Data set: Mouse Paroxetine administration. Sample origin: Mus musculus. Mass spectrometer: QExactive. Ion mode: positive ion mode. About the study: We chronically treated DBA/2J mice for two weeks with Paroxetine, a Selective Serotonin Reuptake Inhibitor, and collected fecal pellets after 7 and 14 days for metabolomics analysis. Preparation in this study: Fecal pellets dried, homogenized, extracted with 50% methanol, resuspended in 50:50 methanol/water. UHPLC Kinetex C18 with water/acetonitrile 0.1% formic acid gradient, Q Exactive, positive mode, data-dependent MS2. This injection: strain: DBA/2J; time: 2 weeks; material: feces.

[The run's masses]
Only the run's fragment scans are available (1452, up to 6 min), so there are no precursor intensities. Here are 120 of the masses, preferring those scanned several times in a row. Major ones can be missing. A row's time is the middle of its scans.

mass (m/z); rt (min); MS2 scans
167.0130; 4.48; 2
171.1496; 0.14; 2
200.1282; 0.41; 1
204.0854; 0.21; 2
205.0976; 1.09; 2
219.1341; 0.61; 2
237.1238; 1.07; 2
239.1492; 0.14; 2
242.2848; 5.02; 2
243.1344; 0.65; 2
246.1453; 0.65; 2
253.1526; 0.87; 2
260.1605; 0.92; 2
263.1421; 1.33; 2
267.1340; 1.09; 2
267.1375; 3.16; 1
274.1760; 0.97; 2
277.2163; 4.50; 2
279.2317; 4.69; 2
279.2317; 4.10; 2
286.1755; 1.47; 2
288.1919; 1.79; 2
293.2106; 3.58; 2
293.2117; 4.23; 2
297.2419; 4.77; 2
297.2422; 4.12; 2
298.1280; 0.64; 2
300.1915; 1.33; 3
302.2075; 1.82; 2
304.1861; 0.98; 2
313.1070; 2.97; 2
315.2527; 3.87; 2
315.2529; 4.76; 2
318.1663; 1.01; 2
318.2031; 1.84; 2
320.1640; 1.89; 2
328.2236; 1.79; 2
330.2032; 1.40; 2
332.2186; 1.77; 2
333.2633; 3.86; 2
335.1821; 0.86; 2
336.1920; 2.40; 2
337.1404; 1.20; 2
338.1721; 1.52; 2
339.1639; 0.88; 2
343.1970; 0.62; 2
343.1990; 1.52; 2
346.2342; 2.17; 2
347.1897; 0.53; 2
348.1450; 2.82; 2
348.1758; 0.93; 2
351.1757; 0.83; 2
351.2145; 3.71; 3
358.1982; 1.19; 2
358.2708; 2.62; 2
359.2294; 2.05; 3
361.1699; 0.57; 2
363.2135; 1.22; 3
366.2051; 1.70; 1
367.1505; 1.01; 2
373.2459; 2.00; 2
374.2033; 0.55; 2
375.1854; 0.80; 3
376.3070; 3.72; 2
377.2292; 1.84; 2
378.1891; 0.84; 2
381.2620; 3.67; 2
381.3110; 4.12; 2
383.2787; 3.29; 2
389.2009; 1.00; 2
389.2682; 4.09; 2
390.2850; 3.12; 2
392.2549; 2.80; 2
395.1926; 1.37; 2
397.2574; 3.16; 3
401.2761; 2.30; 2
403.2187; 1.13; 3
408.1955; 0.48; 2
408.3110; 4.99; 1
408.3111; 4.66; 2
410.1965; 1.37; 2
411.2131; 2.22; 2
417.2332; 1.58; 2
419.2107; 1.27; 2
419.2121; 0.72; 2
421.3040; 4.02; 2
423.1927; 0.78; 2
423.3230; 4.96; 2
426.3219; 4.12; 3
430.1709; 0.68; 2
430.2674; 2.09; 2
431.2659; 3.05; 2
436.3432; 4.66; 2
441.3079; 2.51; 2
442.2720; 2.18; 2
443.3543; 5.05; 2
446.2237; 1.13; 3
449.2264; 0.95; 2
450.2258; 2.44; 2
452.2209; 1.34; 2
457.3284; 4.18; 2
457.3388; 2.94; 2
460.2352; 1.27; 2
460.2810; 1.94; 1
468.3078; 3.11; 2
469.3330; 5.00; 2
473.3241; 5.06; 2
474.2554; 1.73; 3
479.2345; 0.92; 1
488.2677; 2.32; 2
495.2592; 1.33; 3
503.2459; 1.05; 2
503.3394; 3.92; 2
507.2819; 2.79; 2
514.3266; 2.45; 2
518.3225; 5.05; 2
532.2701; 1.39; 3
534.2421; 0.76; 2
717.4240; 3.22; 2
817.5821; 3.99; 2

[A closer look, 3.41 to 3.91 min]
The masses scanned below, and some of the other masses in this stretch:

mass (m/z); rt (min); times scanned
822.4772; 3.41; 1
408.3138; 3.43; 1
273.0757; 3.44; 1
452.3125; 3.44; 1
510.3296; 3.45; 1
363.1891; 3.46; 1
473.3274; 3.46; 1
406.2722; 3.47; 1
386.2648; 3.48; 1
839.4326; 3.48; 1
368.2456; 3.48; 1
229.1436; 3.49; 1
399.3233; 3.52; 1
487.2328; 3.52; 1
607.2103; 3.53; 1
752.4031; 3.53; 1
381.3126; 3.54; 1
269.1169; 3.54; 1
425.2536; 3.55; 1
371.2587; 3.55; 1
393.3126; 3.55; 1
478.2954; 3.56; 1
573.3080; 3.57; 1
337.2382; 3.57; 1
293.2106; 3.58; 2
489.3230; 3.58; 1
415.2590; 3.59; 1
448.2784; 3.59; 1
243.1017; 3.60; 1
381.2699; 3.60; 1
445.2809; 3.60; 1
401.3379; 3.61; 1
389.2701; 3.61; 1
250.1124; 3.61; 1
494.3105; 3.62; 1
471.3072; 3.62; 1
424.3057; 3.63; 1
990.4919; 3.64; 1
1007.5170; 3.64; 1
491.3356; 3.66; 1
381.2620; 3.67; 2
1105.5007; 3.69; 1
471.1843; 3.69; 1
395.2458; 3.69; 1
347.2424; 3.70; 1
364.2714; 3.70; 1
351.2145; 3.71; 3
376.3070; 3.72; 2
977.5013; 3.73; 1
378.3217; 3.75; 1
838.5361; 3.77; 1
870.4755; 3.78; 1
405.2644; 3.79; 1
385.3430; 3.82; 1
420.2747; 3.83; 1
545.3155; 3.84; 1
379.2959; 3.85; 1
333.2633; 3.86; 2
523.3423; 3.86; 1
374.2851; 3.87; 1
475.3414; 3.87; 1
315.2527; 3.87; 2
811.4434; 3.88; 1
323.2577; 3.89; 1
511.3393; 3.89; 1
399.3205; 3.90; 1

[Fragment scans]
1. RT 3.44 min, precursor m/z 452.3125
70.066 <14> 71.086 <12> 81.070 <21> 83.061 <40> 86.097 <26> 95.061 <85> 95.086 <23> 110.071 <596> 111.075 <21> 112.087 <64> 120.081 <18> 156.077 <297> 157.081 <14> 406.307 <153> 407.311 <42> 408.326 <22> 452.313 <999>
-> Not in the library, but it fragments like FA 18:2 amide of histidine offset by +34.0055 = +H2O2. That gives C24H41N3O5 ([M+H]+). Most simply two hydroxyls across a double bond, position undetermined. The scaffold is a hypothesis.
Peak formulas, by exact mass:
m/z 452.313 C24H42N3O5+ precursor
m/z 406.307 C23H40N3O3+ (loss of CH2O2)
m/z 156.077 C6H10N3O2+
m/z 112.087 C5H10N3+
m/z 110.071 C5H8N3+
m/z 95.086 C7H11+
m/z 95.061 C5H7N2+
m/z 83.061 C4H7N2+
m/z 81.070 C6H9+

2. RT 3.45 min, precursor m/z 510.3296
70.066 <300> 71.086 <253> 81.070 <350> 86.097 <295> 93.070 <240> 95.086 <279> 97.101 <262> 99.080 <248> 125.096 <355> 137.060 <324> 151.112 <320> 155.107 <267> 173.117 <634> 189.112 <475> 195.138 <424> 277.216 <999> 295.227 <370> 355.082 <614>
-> Ion formula C24H48NO10+; adduct and structure open. (p = 0.90).
Peak formulas, by exact mass:
m/z 277.216 C18H29O2+
m/z 195.138 C12H19O2+
m/z 189.112 C9H17O4+
m/z 173.117 C9H17O3+
m/z 155.107 C9H15O2+
m/z 151.112 C10H15O+
m/z 137.060 C8H9O2+
m/z 125.096 C8H13O+
m/z 99.080 C6H11O+
m/z 97.101 C7H13+
m/z 95.086 C7H11+
m/z 93.070 C7H9+
m/z 81.070 C6H9+
m/z 71.086 C5H11+

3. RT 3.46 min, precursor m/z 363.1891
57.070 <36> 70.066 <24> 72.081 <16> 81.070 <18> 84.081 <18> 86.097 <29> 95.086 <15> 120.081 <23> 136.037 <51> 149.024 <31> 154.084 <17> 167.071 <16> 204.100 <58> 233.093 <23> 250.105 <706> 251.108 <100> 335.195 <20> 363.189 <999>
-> C17H28N2NaO5+; most likely C17H28N2O5 as [M+Na]+. No structure assigned. (p = 0.97). Likely class: Carboxylic acids and derivatives.
Peak formulas, by exact mass:
m/z 363.189 C17H28N2NaO5+ precursor
m/z 250.105 C11H17NNaO4+
m/z 204.100 C10H15NNaO2+
m/z 149.024 C8H5O3+
m/z 136.037 C5H7NNaO2+
m/z 86.097 C5H12N+
m/z 57.070 C4H9+

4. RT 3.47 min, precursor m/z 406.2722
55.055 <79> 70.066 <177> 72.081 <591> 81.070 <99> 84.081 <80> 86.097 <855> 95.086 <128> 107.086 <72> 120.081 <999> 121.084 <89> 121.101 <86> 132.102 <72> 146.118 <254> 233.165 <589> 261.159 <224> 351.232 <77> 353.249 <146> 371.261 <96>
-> C22H36N3O4+; most likely C22H35N3O4 as [M+H]+. No structure assigned. (p = 0.79).
Peak formulas, by exact mass:
m/z 261.159 C15H21N2O2+
m/z 233.165 C14H21N2O+
m/z 146.118 C7H16NO2+
m/z 132.102 C6H14NO2+
m/z 121.101 C9H13+
m/z 107.086 C8H11+
m/z 95.086 C7H11+
m/z 86.097 C5H12N+
m/z 84.081 C5H10N+
m/z 81.070 C6H9+
m/z 72.081 C4H10N+
m/z 70.066 C4H8N+
m/z 55.055 C4H7+

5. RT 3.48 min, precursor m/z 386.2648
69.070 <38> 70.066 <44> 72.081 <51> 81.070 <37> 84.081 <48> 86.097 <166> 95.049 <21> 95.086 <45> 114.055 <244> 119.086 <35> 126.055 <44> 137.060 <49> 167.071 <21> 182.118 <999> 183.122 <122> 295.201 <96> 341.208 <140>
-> C19H36N3O5+ fits the precursor's mass; [M+H]+ of C19H35N3O5. Structure not assigned.
Peak formulas, by exact mass:
m/z 341.208 C17H29N2O5+ (loss of C2H7N)
m/z 295.201 C16H27N2O3+ (loss of C3H9NO2)
m/z 182.118 C10H16NO2+
m/z 137.060 C8H9O2+
m/z 126.055 C6H8NO2+
m/z 114.055 C5H8NO2+
m/z 95.086 C7H11+
m/z 86.097 C5H12N+
m/z 84.081 C5H10N+
m/z 72.081 C4H10N+
m/z 70.066 C4H8N+

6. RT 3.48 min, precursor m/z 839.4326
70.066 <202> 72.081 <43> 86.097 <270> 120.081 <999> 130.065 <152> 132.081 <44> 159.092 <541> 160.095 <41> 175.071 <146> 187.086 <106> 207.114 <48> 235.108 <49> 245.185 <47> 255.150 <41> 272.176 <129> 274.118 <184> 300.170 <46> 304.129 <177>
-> Fragments with one fitting formula: 159.092 C10H11N2+, 130.065 C9H8N+, 86.097 C5H12N+, 70.066 C4H8N+. Commonly read as 159.092 (tryptophan immonium), 130.065 (indole methylene), 86.097 (leucine or isoleucine immonium), though other structures fit.

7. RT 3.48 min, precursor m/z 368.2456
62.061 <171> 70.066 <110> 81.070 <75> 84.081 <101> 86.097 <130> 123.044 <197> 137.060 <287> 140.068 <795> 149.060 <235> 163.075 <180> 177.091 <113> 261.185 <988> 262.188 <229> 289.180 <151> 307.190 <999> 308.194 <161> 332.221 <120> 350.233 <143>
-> Fragments with one fitting formula: 123.044 C7H7O2+, 86.097 C5H12N+, 84.081 C5H10N+, 81.070 C6H9+, 70.066 C4H8N+, 62.061 C2H8NO+.

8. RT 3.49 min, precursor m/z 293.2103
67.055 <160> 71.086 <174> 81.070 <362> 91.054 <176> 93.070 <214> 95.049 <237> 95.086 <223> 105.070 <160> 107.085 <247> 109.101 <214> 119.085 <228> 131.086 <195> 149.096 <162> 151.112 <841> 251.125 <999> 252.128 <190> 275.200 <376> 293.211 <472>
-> Best ion formula, uncertain: C18H29O3+. (p = 0.80).
Peak formulas, by exact mass:
m/z 293.211 C18H29O3+ precursor
m/z 275.200 C18H27O2+ (loss of H2O)
m/z 151.112 C10H15O+
m/z 149.096 C10H13O+
m/z 131.086 C10H11+
m/z 119.085 C9H11+
m/z 109.101 C8H13+
m/z 107.085 C8H11+
m/z 105.070 C8H9+
m/z 95.086 C7H11+
m/z 95.049 C6H7O+
m/z 93.070 C7H9+
m/z 91.054 C7H7+
m/z 81.070 C6H9+
m/z 71.086 C5H11+
m/z 67.055 C5H7+

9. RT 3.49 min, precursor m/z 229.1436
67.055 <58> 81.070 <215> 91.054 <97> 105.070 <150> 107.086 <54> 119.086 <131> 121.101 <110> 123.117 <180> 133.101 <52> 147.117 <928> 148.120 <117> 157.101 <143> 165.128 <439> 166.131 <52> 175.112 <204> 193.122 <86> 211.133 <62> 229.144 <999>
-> [M+H]+ of C12H20O4. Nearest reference: FA 12:2;O2; the fit is partial. Class: fatty acid.
Peak formulas, by exact mass:
m/z 229.144 C12H21O4+ precursor
m/z 193.122 C12H17O2+ (loss of 2 H2O)
m/z 175.112 C12H15O+ (loss of 3 H2O)
m/z 165.128 C11H17O+ (loss of CH2O2 + H2O)
m/z 157.101 C12H13+
m/z 147.117 C11H15+
m/z 133.101 C10H13+
m/z 123.117 C9H15+
m/z 121.101 C9H13+
m/z 119.086 C9H11+
m/z 107.086 C8H11+
m/z 105.070 C8H9+
m/z 91.054 C7H7+
m/z 81.070 C6H9+
m/z 67.055 C5H7+

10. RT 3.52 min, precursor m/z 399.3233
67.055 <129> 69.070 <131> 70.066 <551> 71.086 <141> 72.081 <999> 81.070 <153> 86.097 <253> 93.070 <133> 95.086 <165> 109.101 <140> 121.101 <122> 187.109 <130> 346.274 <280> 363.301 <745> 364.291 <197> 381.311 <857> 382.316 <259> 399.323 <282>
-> C22H43N2O4+; most likely C22H42N2O4 as [M+H]+. No structure assigned. (p = 0.91).
Peak formulas, by exact mass:
m/z 399.323 C22H43N2O4+ precursor
m/z 381.311 C22H41N2O3+ (loss of H2O)
m/z 363.301 C22H39N2O2+ (loss of 2 H2O)
m/z 346.274 C22H36NO2+ (loss of 2 H2O + NH3)
m/z 187.109 C8H15N2O3+
m/z 121.101 C9H13+
m/z 109.101 C8H13+
m/z 95.086 C7H11+
m/z 93.070 C7H9+
m/z 86.097 C5H12N+
m/z 81.070 C6H9+
m/z 72.081 C4H10N+
m/z 71.086 C5H11+
m/z 70.066 C4H8N+
m/z 69.070 C5H9+
m/z 67.055 C5H7+

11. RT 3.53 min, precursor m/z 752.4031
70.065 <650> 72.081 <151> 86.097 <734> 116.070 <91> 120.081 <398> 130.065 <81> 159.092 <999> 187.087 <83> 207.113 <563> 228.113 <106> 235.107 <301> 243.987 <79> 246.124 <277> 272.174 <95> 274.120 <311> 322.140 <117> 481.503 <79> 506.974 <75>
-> Fragments with one fitting formula: 159.092 C10H11N2+, 130.065 C9H8N+, 116.070 C5H10NO2+, 86.097 C5H12N+, 72.081 C4H10N+, 70.065 C4H8N+. Commonly read as 159.092 (tryptophan immonium), 86.097 (leucine or isoleucine immonium), 70.065 (proline immonium), though other structures fit.

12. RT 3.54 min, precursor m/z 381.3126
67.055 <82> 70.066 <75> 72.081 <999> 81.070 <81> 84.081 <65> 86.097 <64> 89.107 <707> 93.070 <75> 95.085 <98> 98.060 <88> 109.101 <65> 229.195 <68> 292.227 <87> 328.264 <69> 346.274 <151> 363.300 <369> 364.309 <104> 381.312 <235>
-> Appears at about the same time as scan 10, and the two masses fit one molecule, C22H42N2O4, as [M+H]+ there and [M+H-H2O]+ here. The ion is then C22H41N2O3+.
Peak formulas, by exact mass:
m/z 381.312 C22H41N2O3+ precursor
m/z 364.309 C22H40N2O2+•
m/z 363.300 C22H39N2O2+ (loss of H2O)
m/z 346.274 C22H36NO2+ (loss of H2O + NH3)
m/z 328.264 C22H34NO+ (loss of 2 H2O + NH3)
m/z 292.227 C18H30NO2+ (loss of C4H11NO)
m/z 109.101 C8H13+
m/z 98.060 C5H8NO+
m/z 95.085 C7H11+
m/z 93.070 C7H9+
m/z 89.107 C4H13N2+
m/z 86.097 C5H12N+
m/z 84.081 C5H10N+
m/z 81.070 C6H9+
m/z 72.081 C4H10N+
m/z 70.066 C4H8N+
m/z 67.055 C5H7+

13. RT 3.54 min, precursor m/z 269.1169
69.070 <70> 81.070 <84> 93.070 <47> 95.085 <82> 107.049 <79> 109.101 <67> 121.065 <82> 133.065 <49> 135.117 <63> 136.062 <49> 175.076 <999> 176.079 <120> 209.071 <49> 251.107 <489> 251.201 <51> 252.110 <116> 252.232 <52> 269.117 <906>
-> Ion formula C17H17O3+; adduct and structure open. (p = 1.00).
Peak formulas, by exact mass:
m/z 269.117 C17H17O3+ precursor
m/z 251.107 C17H15O2+ (loss of H2O)
m/z 175.076 C11H11O2+ (loss of C6H6O)
m/z 133.065 C9H9O+
m/z 121.065 C8H9O+
m/z 107.049 C7H7O+
m/z 95.085 C7H11+
m/z 93.070 C7H9+
m/z 81.070 C6H9+
m/z 69.070 C5H9+

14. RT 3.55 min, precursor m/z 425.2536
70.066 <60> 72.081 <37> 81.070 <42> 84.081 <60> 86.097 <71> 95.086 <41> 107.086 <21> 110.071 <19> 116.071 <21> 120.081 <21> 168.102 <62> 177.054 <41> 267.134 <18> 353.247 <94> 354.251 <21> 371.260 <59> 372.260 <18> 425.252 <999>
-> Fragments with one fitting formula: 116.071 C5H10NO2+, 107.086 C8H11+, 95.086 C7H11+, 86.097 C5H12N+, 84.081 C5H10N+, 81.070 C6H9+, 72.081 C4H10N+, 70.066 C4H8N+. Commonly read as 86.097 (leucine or isoleucine immonium), 84.081 (lysine or pipecolate immonium), 70.066 (proline immonium), though other structures fit.

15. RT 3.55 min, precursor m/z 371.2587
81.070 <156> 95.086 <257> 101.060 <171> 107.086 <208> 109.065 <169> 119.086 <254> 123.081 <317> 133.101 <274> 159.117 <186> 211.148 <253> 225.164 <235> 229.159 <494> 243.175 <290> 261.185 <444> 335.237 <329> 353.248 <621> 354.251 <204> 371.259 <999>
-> Level 4: C24H35O3+.
Peak formulas, by exact mass:
m/z 371.259 C24H35O3+ precursor
m/z 353.248 C24H33O2+ (loss of H2O)
m/z 335.237 C24H31O+ (loss of 2 H2O)
m/z 261.185 C17H25O2+
m/z 243.175 C17H23O+
m/z 229.159 C16H21O+
m/z 225.164 C17H21+
m/z 211.148 C16H19+
m/z 159.117 C12H15+
m/z 133.101 C10H13+
m/z 123.081 C8H11O+
m/z 119.086 C9H11+
m/z 109.065 C7H9O+
m/z 107.086 C8H11+
m/z 101.060 C5H9O2+
m/z 95.086 C7H11+
m/z 81.070 C6H9+

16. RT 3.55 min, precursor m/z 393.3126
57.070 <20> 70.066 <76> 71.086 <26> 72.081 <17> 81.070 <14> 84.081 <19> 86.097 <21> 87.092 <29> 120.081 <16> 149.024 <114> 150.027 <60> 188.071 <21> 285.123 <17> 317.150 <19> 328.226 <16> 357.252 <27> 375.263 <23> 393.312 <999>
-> Best ion formula, uncertain: C23H41N2O3+. (p = 0.72).
Peak formulas, by exact mass:
m/z 393.312 C23H41N2O3+ precursor
m/z 188.071 C11H10NO2+
m/z 149.024 C8H5O3+
m/z 87.092 C4H11N2+
m/z 86.097 C5H12N+
m/z 84.081 C5H10N+
m/z 81.070 C6H9+
m/z 72.081 C4H10N+
m/z 71.086 C5H11+
m/z 70.066 C4H8N+
m/z 57.070 C4H9+

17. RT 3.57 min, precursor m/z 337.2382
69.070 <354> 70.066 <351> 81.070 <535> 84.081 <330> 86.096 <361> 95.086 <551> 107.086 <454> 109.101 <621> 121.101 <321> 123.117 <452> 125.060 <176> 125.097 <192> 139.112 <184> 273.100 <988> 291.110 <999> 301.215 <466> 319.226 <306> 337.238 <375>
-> Fragments with one fitting formula: 125.097 C8H13O+, 123.117 C9H15+, 121.101 C9H13+, 109.101 C8H13+, 107.086 C8H11+, 95.086 C7H11+, 86.096 C5H12N+, 84.081 C5H10N+, 81.070 C6H9+, 70.066 C4H8N+, 69.070 C5H9+. Commonly read as 86.096 (leucine or isoleucine immonium), 84.081 (lysine or pipecolate immonium), 70.066 (proline immonium), though other structures fit.

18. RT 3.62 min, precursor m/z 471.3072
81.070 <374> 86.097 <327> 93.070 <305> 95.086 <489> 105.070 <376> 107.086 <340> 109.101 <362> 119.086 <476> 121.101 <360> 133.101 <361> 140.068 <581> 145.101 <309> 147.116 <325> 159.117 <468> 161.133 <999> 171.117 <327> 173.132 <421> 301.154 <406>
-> Fragments with one fitting formula: 173.132 C13H17+, 171.117 C13H15+, 161.133 C12H17+, 159.117 C12H15+, 147.116 C11H15+, 145.101 C11H13+, 133.101 C10H13+, 121.101 C9H13+, 119.086 C9H11+, 109.101 C8H13+, 107.086 C8H11+, 105.070 C8H9+, 95.086 C7H11+, 93.070 C7H9+, 86.097 C5H12N+, 81.070 C6H9+. Commonly read as 86.097 (leucine or isoleucine immonium), though other structures fit.

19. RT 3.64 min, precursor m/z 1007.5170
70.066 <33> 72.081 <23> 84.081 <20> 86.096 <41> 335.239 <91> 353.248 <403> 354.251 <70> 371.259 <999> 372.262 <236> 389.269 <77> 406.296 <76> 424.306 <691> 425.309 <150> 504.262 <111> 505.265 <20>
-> Best ion formula, uncertain: C48H83N2O16S2+. (p = 0.58).
Peak formulas, by exact mass:
m/z 406.296 C24H40NO4+
m/z 389.269 C24H37O4+
m/z 371.259 C24H35O3+
m/z 86.096 C5H12N+
Candidates for C24H41NO8S [2M+H]+, with the chance of each:
CC(CCC(=O)O)C1CCC2C3C(O)CC4CC(N)(OS(=O)(=O)O)CCC4(C)C3CC(O)C12C (in silico), p=16%
not listed, p=84%

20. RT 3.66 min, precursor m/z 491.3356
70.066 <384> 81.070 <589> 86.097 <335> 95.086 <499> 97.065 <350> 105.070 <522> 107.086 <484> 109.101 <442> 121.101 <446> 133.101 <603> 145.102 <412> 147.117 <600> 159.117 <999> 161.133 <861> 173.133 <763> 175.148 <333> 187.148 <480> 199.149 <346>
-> Fragments with one fitting formula: 173.133 C13H17+, 161.133 C12H17+, 159.117 C12H15+, 147.117 C11H15+, 145.102 C11H13+, 133.101 C10H13+, 121.101 C9H13+, 109.101 C8H13+, 107.086 C8H11+, 105.070 C8H9+, 95.086 C7H11+, 86.097 C5H12N+, 81.070 C6H9+, 70.066 C4H8N+. Commonly read as 86.097 (leucine or isoleucine immonium), 70.066 (proline immonium), though other structures fit.

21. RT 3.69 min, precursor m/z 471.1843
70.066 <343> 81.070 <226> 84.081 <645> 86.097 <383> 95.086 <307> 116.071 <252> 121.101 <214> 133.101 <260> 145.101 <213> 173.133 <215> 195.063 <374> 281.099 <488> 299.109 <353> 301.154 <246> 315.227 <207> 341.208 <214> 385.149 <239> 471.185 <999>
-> Fragments with one fitting formula: 173.133 C13H17+, 145.101 C11H13+, 133.101 C10H13+, 121.101 C9H13+, 116.071 C5H10NO2+, 95.086 C7H11+, 86.097 C5H12N+, 84.081 C5H10N+, 81.070 C6H9+, 70.066 C4H8N+. Commonly read as 86.097 (leucine or isoleucine immonium), 84.081 (lysine or pipecolate immonium), 70.066 (proline immonium), though other structures fit.

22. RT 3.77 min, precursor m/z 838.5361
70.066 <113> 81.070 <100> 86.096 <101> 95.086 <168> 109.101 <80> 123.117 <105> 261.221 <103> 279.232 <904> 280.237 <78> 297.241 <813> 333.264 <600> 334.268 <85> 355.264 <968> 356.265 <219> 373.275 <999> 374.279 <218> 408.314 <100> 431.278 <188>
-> Fragments with one fitting formula: 123.117 C9H15+, 109.101 C8H13+, 95.086 C7H11+, 86.096 C5H12N+, 81.070 C6H9+, 70.066 C4H8N+.

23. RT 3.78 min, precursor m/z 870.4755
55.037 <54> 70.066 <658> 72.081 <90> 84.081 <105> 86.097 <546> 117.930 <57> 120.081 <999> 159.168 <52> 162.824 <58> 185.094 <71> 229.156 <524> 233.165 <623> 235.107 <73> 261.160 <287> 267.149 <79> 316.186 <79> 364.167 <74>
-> Fragments with one fitting formula: 86.097 C5H12N+, 84.081 C5H10N+, 72.081 C4H10N+, 70.066 C4H8N+. Commonly read as 86.097 (leucine or isoleucine immonium), 70.066 (proline immonium), though other structures fit.

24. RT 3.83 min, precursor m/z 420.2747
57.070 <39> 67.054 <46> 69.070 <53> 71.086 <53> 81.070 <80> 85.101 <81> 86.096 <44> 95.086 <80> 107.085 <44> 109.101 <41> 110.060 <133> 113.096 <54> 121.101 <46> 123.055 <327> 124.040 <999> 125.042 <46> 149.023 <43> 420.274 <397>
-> Ion formula C24H38NO5+; adduct and structure open. (p = 0.92). Likely class: Steroids and steroid derivatives. A better scan would help confirm this.
Peak formulas, by exact mass:
m/z 420.274 C24H38NO5+ precursor
m/z 149.023 C8H5O3+
m/z 121.101 C9H13+
m/z 113.096 C7H13O+
m/z 109.101 C8H13+
m/z 107.085 C8H11+
m/z 95.086 C7H11+
m/z 85.101 C6H13+
m/z 81.070 C6H9+
m/z 71.086 C5H11+
m/z 69.070 C5H9+
m/z 67.054 C5H7+

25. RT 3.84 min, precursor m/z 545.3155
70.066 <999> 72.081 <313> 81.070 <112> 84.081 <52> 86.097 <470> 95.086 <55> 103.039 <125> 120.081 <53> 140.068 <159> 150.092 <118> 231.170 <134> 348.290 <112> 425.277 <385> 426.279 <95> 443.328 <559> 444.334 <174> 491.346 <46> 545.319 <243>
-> Fragments with one fitting formula: 103.039 C4H7O3+, 95.086 C7H11+, 86.097 C5H12N+, 84.081 C5H10N+, 81.070 C6H9+, 72.081 C4H10N+, 70.066 C4H8N+. Commonly read as 86.097 (leucine or isoleucine immonium), 70.066 (proline immonium), though other structures fit.

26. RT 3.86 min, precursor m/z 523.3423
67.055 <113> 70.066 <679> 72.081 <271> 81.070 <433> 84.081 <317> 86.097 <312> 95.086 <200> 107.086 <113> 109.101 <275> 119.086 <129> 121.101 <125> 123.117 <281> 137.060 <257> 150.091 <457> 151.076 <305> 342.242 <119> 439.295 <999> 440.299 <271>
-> Fragments with one fitting formula: 123.117 C9H15+, 121.101 C9H13+, 119.086 C9H11+, 109.101 C8H13+, 107.086 C8H11+, 95.086 C7H11+, 86.097 C5H12N+, 84.081 C5H10N+, 81.070 C6H9+, 72.081 C4H10N+, 70.066 C4H8N+, 67.055 C5H7+. Commonly read as 86.097 (leucine or isoleucine immonium), 84.081 (lysine or pipecolate immonium), 70.066 (proline immonium), though other structures fit.

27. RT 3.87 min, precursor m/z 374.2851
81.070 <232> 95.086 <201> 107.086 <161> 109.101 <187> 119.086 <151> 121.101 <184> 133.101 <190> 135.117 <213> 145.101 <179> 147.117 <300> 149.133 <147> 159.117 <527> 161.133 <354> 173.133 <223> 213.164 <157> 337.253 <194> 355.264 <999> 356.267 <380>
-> Fragments with one fitting formula: 173.133 C13H17+, 161.133 C12H17+, 159.117 C12H15+, 149.133 C11H17+, 147.117 C11H15+, 145.101 C11H13+, 135.117 C10H15+, 133.101 C10H13+, 121.101 C9H13+, 119.086 C9H11+, 109.101 C8H13+, 107.086 C8H11+, 95.086 C7H11+, 81.070 C6H9+.

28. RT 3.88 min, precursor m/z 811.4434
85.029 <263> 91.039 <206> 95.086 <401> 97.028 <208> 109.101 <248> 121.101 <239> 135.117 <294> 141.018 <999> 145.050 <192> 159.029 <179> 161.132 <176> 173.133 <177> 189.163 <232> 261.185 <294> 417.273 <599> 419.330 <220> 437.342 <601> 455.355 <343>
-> Fragments with one fitting formula: 173.133 C13H17+, 161.132 C12H17+, 135.117 C10H15+, 121.101 C9H13+, 109.101 C8H13+, 95.086 C7H11+, 91.039 C3H7O3+, 85.029 C4H5O2+.

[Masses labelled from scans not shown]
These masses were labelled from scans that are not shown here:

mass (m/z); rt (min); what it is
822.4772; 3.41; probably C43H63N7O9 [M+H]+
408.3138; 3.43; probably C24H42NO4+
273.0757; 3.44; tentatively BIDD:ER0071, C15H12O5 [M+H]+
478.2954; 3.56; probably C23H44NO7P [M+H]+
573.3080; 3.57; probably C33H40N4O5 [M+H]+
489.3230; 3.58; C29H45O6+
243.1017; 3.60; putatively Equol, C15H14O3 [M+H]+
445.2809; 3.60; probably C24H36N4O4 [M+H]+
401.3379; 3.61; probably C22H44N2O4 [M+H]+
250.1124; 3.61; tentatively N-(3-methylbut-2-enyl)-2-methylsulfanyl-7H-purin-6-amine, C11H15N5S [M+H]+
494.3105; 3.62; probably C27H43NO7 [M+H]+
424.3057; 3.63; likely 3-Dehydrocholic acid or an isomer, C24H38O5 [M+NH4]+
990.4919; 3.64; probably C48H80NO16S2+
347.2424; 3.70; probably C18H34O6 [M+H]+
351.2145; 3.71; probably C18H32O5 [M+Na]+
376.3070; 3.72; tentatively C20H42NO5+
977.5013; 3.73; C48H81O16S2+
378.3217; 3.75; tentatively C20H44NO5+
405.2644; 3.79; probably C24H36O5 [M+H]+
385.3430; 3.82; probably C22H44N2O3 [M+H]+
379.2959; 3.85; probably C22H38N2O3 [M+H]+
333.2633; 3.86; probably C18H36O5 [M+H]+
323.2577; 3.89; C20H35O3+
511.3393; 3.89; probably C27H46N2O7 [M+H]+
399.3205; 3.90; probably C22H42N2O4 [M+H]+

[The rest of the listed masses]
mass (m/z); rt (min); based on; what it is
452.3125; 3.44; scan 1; probably C24H41N3O5 [M+H]+
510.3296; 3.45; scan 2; C24H48NO10+
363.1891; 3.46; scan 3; probably C17H28N2O5 [M+Na]+
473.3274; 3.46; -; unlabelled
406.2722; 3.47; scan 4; probably C22H35N3O4 [M+H]+
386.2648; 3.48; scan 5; probably C19H35N3O5 [M+H]+
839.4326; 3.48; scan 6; unlabelled
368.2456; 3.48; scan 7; unlabelled
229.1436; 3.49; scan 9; tentatively FA 12:2;O2 or an isomer, C12H20O4 [M+H]+
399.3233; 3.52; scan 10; probably C22H42N2O4 [M+H]+
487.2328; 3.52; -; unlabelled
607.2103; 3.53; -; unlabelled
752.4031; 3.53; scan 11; unlabelled
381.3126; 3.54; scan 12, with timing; probably [M+H-H2O]+ of the molecule that gives 399.3233 (C22H42N2O4)
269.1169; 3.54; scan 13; C17H17O3+
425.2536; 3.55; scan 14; unlabelled
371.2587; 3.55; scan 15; C24H35O3+
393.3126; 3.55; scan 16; tentatively C23H41N2O3+
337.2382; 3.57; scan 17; unlabelled
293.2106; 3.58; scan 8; tentatively C18H29O3+
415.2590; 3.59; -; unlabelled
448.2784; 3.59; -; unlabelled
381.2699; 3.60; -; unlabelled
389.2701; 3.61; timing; probably [M+H-H2O]+ of the molecule that gives 424.3057 (likely 3-Dehydrocholic acid or an isomer)
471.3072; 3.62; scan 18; unlabelled
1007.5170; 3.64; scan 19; tentatively C48H83N2O16S2+
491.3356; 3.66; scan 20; unlabelled
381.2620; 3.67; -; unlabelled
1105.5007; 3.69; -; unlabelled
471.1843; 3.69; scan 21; unlabelled
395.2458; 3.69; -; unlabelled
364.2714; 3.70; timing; probably [M+NH4]+ of the molecule that gives 347.2424 (C18H34O6)
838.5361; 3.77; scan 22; unlabelled
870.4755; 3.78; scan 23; unlabelled
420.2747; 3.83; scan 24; probably C24H38NO5+
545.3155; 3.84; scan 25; unlabelled
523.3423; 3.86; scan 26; unlabelled
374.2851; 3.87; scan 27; unlabelled
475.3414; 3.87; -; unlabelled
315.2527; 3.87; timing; probably [M+H-H2O]+ of the molecule that gives 333.2633 (C18H36O5)
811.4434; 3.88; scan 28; unlabelled

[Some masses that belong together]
- At 3.52 min, 2 masses probably come from one molecule, C22H42N2O4: 399.3233 [M+H]+ and 381.3126 [M+H-H2O]+.
- At 3.63 min, 2 masses probably come from one molecule, likely 3-Dehydrocholic acid or an isomer (C24H38O5): 424.3057 [M+NH4]+ and 389.2701 [M+H-H2O]+.
- At 3.70 min, 2 masses probably come from one molecule, C18H34O6: 347.2424 [M+H]+ and 364.2714 [M+NH4]+.
- At 3.86 min, 2 masses probably come from one molecule, C18H36O5: 333.2633 [M+H]+ and 315.2527 [M+H-H2O]+.